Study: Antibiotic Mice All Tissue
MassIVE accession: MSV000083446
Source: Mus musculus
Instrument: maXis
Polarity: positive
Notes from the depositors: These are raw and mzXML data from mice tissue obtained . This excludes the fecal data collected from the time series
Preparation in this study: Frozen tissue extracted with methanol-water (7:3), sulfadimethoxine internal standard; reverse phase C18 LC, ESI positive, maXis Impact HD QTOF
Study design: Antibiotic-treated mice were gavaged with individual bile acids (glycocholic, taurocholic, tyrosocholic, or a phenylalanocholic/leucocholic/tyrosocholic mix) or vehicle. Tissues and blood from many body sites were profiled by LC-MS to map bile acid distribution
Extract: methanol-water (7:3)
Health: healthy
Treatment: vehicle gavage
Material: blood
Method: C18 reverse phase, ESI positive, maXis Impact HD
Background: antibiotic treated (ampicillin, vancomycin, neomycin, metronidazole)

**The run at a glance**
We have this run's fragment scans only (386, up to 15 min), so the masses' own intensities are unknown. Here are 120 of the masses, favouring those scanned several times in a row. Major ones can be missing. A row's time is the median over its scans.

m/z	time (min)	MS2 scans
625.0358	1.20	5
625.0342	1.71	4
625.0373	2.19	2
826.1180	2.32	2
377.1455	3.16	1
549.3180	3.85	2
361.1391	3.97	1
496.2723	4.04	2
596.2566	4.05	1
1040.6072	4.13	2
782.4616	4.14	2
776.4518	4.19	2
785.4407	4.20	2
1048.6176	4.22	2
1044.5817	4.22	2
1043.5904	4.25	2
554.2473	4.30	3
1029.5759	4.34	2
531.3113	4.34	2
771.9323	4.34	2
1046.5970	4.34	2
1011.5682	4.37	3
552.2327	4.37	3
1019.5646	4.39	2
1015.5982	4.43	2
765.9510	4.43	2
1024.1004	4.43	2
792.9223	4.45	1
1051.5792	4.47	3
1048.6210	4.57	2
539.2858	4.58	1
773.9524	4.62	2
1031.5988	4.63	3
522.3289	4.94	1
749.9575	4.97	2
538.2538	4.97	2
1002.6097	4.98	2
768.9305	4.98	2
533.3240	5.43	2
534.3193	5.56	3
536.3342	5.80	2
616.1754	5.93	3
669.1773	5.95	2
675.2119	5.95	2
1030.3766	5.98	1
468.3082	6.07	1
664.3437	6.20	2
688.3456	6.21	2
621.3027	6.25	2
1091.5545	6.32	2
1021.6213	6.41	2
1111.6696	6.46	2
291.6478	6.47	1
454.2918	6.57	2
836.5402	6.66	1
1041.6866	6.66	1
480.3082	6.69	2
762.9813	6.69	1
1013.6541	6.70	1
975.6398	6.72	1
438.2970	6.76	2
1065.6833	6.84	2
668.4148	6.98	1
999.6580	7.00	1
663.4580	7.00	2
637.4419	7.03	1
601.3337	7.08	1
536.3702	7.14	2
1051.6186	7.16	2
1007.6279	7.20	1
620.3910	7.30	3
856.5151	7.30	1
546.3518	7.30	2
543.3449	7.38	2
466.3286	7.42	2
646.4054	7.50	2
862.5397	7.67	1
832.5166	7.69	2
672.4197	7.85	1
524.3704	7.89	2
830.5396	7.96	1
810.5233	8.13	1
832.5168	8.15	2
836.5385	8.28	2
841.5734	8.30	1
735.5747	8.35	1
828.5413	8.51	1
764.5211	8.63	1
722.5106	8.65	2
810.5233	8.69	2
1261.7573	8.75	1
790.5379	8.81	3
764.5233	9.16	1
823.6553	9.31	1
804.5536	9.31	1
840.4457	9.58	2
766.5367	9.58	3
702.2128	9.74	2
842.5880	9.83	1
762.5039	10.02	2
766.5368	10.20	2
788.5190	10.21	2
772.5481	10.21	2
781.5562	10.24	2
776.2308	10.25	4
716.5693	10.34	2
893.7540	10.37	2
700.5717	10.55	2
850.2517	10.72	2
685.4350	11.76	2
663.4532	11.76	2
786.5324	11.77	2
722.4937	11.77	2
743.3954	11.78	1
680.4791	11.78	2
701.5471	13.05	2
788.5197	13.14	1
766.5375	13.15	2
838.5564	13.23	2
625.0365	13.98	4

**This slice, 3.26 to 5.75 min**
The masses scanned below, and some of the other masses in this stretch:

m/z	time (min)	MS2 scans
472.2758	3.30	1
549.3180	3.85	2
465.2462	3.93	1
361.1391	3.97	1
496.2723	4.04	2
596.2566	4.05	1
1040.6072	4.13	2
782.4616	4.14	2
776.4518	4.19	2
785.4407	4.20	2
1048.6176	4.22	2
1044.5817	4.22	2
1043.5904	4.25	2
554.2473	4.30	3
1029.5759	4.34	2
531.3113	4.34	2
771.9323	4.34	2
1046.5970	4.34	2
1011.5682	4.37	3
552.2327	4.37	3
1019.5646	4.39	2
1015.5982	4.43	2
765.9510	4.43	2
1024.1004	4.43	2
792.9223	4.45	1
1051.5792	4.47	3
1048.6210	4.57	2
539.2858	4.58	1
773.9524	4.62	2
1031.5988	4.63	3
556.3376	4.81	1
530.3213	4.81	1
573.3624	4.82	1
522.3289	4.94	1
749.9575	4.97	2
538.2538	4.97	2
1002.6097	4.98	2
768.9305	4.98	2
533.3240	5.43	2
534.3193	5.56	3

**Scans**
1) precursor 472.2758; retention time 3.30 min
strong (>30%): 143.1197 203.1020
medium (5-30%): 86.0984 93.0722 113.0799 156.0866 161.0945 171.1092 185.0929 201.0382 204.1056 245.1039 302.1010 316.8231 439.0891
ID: Best ion formula, uncertain: C21H38N5O7+.

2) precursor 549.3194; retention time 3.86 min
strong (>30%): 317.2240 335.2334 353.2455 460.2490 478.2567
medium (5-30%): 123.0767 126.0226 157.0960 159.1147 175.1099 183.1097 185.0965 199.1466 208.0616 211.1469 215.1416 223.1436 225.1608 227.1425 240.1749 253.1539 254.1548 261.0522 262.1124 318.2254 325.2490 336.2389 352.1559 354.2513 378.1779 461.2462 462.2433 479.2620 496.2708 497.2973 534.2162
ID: Best ion formula, uncertain: C26H49N2O8S+. Another ion of the same compound would help confirm this. (p = 0.81).
Fragment ions: 123.0767 = C3H11N2O3+ | 126.0226 = C2H8NO3S+ | 157.0960 = C7H13N2O2+ | 175.1099 = C12H15O+ | 185.0965 = C13H13O+ | 199.1466 = C15H19+ | 211.1469 = C16H19+ | 215.1416 = C15H19O+ | 223.1436 = C12H19N2O2+ | 225.1608 = C12H21N2O2+ | 227.1425 = C16H19O+ | 240.1749 = C17H22N+ | 253.1539 = C13H21N2O3+ | 262.1124 = C11H20NO4S+ | 317.2240 = C16H33N2O2S+ | 460.2490 = C26H38NO4S+ | 461.2462 = C25H37N2O4S+ | 496.2708 = C26H42NO6S+ (loss of 2 H2O + NH3)

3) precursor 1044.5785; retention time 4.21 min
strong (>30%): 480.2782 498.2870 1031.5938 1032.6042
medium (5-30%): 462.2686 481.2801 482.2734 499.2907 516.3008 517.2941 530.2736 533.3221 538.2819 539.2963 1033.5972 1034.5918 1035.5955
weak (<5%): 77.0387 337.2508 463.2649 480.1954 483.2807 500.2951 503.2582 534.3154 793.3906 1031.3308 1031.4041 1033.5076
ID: Best ion formula, uncertain: C52H90N3O14S2+. Another ion of the same compound would help confirm this. (p = 0.66)

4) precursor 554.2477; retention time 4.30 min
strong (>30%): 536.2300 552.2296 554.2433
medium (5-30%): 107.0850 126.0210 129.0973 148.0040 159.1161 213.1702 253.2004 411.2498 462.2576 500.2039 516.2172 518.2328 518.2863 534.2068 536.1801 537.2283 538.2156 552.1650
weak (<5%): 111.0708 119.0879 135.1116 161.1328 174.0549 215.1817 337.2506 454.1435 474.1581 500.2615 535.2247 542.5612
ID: By mass alone: 161.1328 C12H17+, 135.1116 C5H15N2O2+.

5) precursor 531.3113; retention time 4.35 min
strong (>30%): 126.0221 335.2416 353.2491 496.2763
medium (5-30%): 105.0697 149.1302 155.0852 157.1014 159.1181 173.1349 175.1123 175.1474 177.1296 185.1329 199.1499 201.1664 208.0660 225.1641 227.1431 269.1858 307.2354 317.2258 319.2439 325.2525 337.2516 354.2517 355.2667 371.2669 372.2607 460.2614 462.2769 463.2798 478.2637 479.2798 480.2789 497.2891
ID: Likely formula C26H43NO7S ([M+NH4]+, ion C26H47N2O7S+). (p = 0.77). Likely class: Steroids and steroid derivatives.
Candidates for C26H43NO7S [M+NH4]+, with the chance of each: 7-oxo-taurodeoxycholate, CC(CCC(=O)NCCS(=O)(=O)O)C1CCC2C3C(=O)CC4CC(O)CCC4(C)C3CC(O)C12C: 0.16 | CC(CCC(=O)NCCS(=O)(=O)O)C1CCC23C4C(CC(O)C12C)C1(C)CCC(O)CC1CC43O: 0.03 | none of these: 0.81
Fragment ions: 105.0697 = C8H9+ | 126.0221 = C2H8NO3S+ | 155.0852 = C12H11+ | 157.1014 = C12H13+ | 159.1181 = C12H15+ | 173.1349 = C10H21S+ | 175.1123 = C12H15O+ | 175.1474 = C13H19+ | 177.1296 = C9H21OS+ | 185.1329 = C14H17+ | 201.1664 = C12H25S+ | 225.1641 = C17H21+ | 227.1431 = C16H19O+ | 269.1858 = C14H25N2O3+ | 371.2669 = C23H35N2O2+ | 478.2637 = C26H40NO5S+ (loss of 2 H2O + NH3) | 479.2798 = C22H43N2O7S+ (loss of C4H4) | 496.2763 = C26H42NO6S+ (loss of H2O + NH3)

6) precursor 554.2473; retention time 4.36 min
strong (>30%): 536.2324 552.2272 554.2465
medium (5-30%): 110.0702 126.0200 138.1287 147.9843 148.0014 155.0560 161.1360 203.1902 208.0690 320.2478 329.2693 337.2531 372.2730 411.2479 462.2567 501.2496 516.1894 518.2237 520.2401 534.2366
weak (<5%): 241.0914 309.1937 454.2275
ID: Mass differences fit H2O to 536.2324, HF to 534.2366, 2 H2O to 518.2237. By mass alone: 138.1287 C9H16N+.

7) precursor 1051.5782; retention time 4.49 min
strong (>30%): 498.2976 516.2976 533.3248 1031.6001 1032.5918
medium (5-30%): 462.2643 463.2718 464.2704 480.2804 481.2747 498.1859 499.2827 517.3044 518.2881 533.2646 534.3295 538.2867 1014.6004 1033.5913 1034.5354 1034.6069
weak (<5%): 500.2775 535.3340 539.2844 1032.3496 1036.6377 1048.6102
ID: Best ion formula, uncertain: C54H89N2O14P2+. The call may need more than this one scan. Some main peaks are unassigned, so the spectrum may be mixed.

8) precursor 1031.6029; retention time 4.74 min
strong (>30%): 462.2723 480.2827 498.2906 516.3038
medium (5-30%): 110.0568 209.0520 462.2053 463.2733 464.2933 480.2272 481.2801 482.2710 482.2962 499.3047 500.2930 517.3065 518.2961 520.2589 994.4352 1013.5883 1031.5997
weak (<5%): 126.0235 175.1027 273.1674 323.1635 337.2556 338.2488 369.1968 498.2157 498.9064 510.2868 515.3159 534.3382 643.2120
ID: Best ion formula, uncertain: C52H91N2O14S2+. (p = 0.76). Likely class: Steroids and steroid derivatives.
Fragment ions: 126.0235 = C2H8NO3S+ | 1013.5883 = C52H89N2O13S2+ (loss of H2O) | 1031.5997 = C52H91N2O14S2+ precursor

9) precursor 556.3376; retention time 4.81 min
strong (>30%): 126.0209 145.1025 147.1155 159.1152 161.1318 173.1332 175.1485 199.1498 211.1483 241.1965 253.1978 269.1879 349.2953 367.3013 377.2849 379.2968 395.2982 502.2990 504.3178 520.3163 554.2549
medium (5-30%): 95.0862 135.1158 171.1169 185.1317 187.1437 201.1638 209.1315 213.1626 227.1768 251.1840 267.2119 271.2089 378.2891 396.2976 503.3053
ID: Likely formula C29H49NO7S ([M+H]+, ion C29H50NO7S+). (p = 0.85). Likely class: Steroids and steroid derivatives.
Candidates for C29H49NO7S [M+H]+, with the chance of each: CC(=CCCC(C)C1CCC2C3C(O)C(O)C4CC(O)CCC4(C)C3CCC12C)C(=O)NCCS(=O)(=O)O (in silico): 0.07 | CC(CCCC(C)C1CCC2C3C(=O)CC4CC(O)CCC4(C)C3CC(O)C12C)C(=O)NCCS(=O)(=O)O (in silico): 0.03 | none of these: 0.90
Fragment ions: 95.0862 = C7H11+ | 126.0209 = C2H8NO3S+ | 135.1158 = C10H15+ | 145.1025 = C11H13+ | 147.1155 = C11H15+ | 159.1152 = C12H15+ | 161.1318 = C12H17+ | 171.1169 = C13H15+ | 173.1332 = C13H17+ | 175.1485 = C13H19+ | 185.1317 = C14H17+ | 201.1638 = C15H21+ | 209.1315 = C16H17+ | 211.1483 = C16H19+ | 213.1626 = C16H21+ | 227.1768 = C17H23+ | 253.1978 = C16H29S+ | 269.1879 = C19H25O+ | 271.2089 = C16H31OS+ | 379.2968 = C27H39O+ | 396.2976 = C19H42NO7+ | 502.2990 = C29H44NO4S+ (loss of 3 H2O)

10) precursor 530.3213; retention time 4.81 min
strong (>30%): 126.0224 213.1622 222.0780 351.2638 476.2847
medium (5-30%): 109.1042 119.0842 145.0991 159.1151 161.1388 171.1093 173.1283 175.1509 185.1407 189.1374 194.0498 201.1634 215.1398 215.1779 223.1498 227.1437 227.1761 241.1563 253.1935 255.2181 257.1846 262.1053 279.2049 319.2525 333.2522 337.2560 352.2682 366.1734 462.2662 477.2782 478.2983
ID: Tentative formulas, best first: C25H50NNaO7P+, score 0.08. By mass alone: 161.1388 C6H17N4O+.

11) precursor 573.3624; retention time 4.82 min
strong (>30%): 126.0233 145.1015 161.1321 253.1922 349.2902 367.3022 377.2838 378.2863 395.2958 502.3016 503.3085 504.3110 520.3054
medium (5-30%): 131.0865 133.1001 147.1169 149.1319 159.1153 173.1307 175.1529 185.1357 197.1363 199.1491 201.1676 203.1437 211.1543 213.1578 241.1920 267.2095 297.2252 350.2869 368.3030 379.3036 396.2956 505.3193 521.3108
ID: Comes out with scan 9, and together they fit one molecule, C29H49NO7S, as [M+H]+ there and [M+NH4]+ here. So this ion is probably C29H53N2O7S+.
Fragment ions: 126.0233 = C2H8NO3S+ | 131.0865 = C10H11+ | 133.1001 = C10H13+ | 145.1015 = C11H13+ | 147.1169 = C11H15+ | 149.1319 = C11H17+ | 159.1153 = C12H15+ | 161.1321 = C12H17+ | 173.1307 = C13H17+ | 175.1529 = C10H23S+ | 185.1357 = C11H21S+ | 197.1363 = C12H21S+ | 199.1491 = C15H19+ | 201.1676 = C12H25S+ | 203.1437 = C14H19O+ | 213.1578 = C11H21N2O2+ | 241.1920 = C13H25N2O2+ | 267.2095 = C20H27+ | 297.2252 = C18H33OS+ | 502.3016 = C29H44NO4S+ | 503.3085 = C26H47O7S+ (loss of C3H6N2) | 505.3193 = C26H49O7S+ (loss of C3H4N2) | 520.3054 = C29H46NO5S+ (loss of 2 H2O + NH3)

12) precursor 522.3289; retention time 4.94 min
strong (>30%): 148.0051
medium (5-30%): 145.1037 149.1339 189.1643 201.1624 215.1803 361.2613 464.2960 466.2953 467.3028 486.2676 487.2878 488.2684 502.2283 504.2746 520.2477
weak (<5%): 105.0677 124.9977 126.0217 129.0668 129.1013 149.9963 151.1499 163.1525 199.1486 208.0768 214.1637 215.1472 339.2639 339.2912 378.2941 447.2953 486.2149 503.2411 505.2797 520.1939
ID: Best ion formula, uncertain: C29H48NO5S+. This scan alone may not settle the call. (p = 0.68).
Fragment ions: 126.0217 = C2H8NO3S+ | 145.1037 = C8H17S+ | 148.0051 = C4H6NO3S+ | 149.1339 = C11H17+ | 189.1643 = C14H21+ | 201.1624 = C15H21+ | 214.1637 = C12H24NS+ | 215.1472 = C12H23OS+ | 466.2953 = C26H44NO4S+ (loss of C3H4O) | 487.2878 = C29H43O4S+ (loss of H2O + NH3)

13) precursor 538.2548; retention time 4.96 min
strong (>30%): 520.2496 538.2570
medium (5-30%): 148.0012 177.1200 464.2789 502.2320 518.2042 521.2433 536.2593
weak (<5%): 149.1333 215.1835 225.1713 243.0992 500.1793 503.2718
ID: Mass differences fit 2 H2O to 502.2320. By mass alone: 149.1333 C11H17+.

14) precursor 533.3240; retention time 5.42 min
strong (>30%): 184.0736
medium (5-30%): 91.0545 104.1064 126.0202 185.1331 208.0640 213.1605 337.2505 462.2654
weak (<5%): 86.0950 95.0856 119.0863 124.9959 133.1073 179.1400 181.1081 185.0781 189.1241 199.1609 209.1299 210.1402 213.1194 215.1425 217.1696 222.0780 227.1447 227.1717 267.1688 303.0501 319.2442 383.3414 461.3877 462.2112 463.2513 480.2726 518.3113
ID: Tentative formulas, best first: C26H49N2O7S+, score 0.27. By mass alone: 104.1064 C5H14NO+, 91.0545 C7H7+.

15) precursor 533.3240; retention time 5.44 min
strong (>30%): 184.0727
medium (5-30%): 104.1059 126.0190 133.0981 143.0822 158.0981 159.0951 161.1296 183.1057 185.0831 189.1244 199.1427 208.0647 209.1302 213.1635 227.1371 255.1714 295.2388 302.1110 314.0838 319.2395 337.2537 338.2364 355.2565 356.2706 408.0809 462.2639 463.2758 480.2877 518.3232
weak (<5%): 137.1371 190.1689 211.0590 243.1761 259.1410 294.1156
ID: Tentative formulas, best first: C26H49N2O7S+, score 0.15. By mass alone: 126.0190 C5H4NO3+, 104.1059 C5H14NO+.

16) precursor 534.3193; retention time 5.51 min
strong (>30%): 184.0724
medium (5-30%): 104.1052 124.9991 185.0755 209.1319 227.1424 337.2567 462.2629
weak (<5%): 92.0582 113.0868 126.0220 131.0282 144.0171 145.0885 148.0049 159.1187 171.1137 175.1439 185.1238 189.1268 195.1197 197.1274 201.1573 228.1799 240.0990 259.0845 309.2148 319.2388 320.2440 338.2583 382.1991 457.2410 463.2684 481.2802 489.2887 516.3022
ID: Likely formula C26H48NO8P ([M+H]+, ion C26H49NO8P+). (p = 0.72). Likely class: Glycerophospholipids.
Fragment ions: 104.1052 = C5H14NO+ | 124.9991 = C2H6O4P+ | 320.2440 = C16H34NO5+ | 462.2629 = C22H41NO7P+ (loss of C4H8O)

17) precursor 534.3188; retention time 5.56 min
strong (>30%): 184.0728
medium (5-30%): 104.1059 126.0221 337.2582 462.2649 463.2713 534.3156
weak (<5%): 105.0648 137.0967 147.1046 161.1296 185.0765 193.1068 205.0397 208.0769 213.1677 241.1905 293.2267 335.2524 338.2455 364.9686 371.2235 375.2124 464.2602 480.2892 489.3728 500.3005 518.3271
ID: A weak lead: PC 18:2, C26H48NO8P, [M+H]+. (p = 0.56).
Fragment ions: 104.1059 = C5H14NO+ | 462.2649 = C22H41NO7P+ (loss of C4H8O) | 534.3156 = C26H49NO8P+ precursor

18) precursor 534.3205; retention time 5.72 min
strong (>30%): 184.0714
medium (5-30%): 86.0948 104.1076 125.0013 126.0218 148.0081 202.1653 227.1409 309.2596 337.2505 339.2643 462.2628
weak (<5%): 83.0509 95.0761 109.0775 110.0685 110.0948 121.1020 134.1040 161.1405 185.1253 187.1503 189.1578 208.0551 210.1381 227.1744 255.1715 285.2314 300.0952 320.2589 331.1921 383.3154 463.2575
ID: Best ion formula, uncertain: C26H49NO8P+. (p = 0.52). Likely class: Glycerophospholipids.
Fragment ions: 86.0948 = C5H12N+ | 104.1076 = C5H14NO+ | 125.0013 = C2H6O4P+ | 309.2596 = C23H33+ | 320.2589 = C20H34NO2+ | 383.3154 = C23H43O4+ | 462.2628 = C22H41NO7P+ (loss of C4H8O) | 463.2575 = C26H40O5P+

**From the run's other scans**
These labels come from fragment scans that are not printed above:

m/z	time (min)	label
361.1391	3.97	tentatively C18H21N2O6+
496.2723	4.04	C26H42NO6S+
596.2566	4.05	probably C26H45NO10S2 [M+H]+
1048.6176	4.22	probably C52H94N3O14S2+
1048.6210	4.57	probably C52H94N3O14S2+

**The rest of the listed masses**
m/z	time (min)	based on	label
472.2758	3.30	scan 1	tentatively C21H38N5O7+
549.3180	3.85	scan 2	tentatively C26H49N2O8S+
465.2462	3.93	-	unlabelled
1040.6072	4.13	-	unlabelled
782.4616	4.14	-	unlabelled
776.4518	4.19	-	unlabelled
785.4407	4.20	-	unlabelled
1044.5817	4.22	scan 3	tentatively C52H90N3O14S2+
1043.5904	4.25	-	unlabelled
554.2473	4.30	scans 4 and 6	unlabelled
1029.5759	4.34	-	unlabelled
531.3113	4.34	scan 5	probably C26H43NO7S [M+NH4]+
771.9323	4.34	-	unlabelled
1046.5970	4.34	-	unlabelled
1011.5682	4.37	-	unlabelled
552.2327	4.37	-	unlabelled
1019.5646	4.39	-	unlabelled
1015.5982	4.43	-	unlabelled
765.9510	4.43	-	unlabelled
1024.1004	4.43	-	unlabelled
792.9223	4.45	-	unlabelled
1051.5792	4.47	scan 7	tentatively C54H89N2O14P2+ (the spectrum may be mixed)
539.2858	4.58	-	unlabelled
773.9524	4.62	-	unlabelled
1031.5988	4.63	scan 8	tentatively C52H91N2O14S2+
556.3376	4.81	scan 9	probably C29H49NO7S [M+H]+
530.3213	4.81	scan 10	unlabelled
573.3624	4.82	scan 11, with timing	probably [M+NH4]+ of the molecule that gives 556.3376 (C29H49NO7S)
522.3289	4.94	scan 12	tentatively C29H48NO5S+
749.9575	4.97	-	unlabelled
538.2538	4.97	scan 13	unlabelled
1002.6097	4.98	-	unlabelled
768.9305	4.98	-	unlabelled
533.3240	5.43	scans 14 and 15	unlabelled
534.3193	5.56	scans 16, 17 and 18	tentatively PC 18:2, C26H48NO8P [M+H]+

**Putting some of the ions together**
- At 4.81 min, 2 masses probably come from one molecule, C29H49NO7S: 556.3376 [M+H]+ and 573.3624 [M+NH4]+.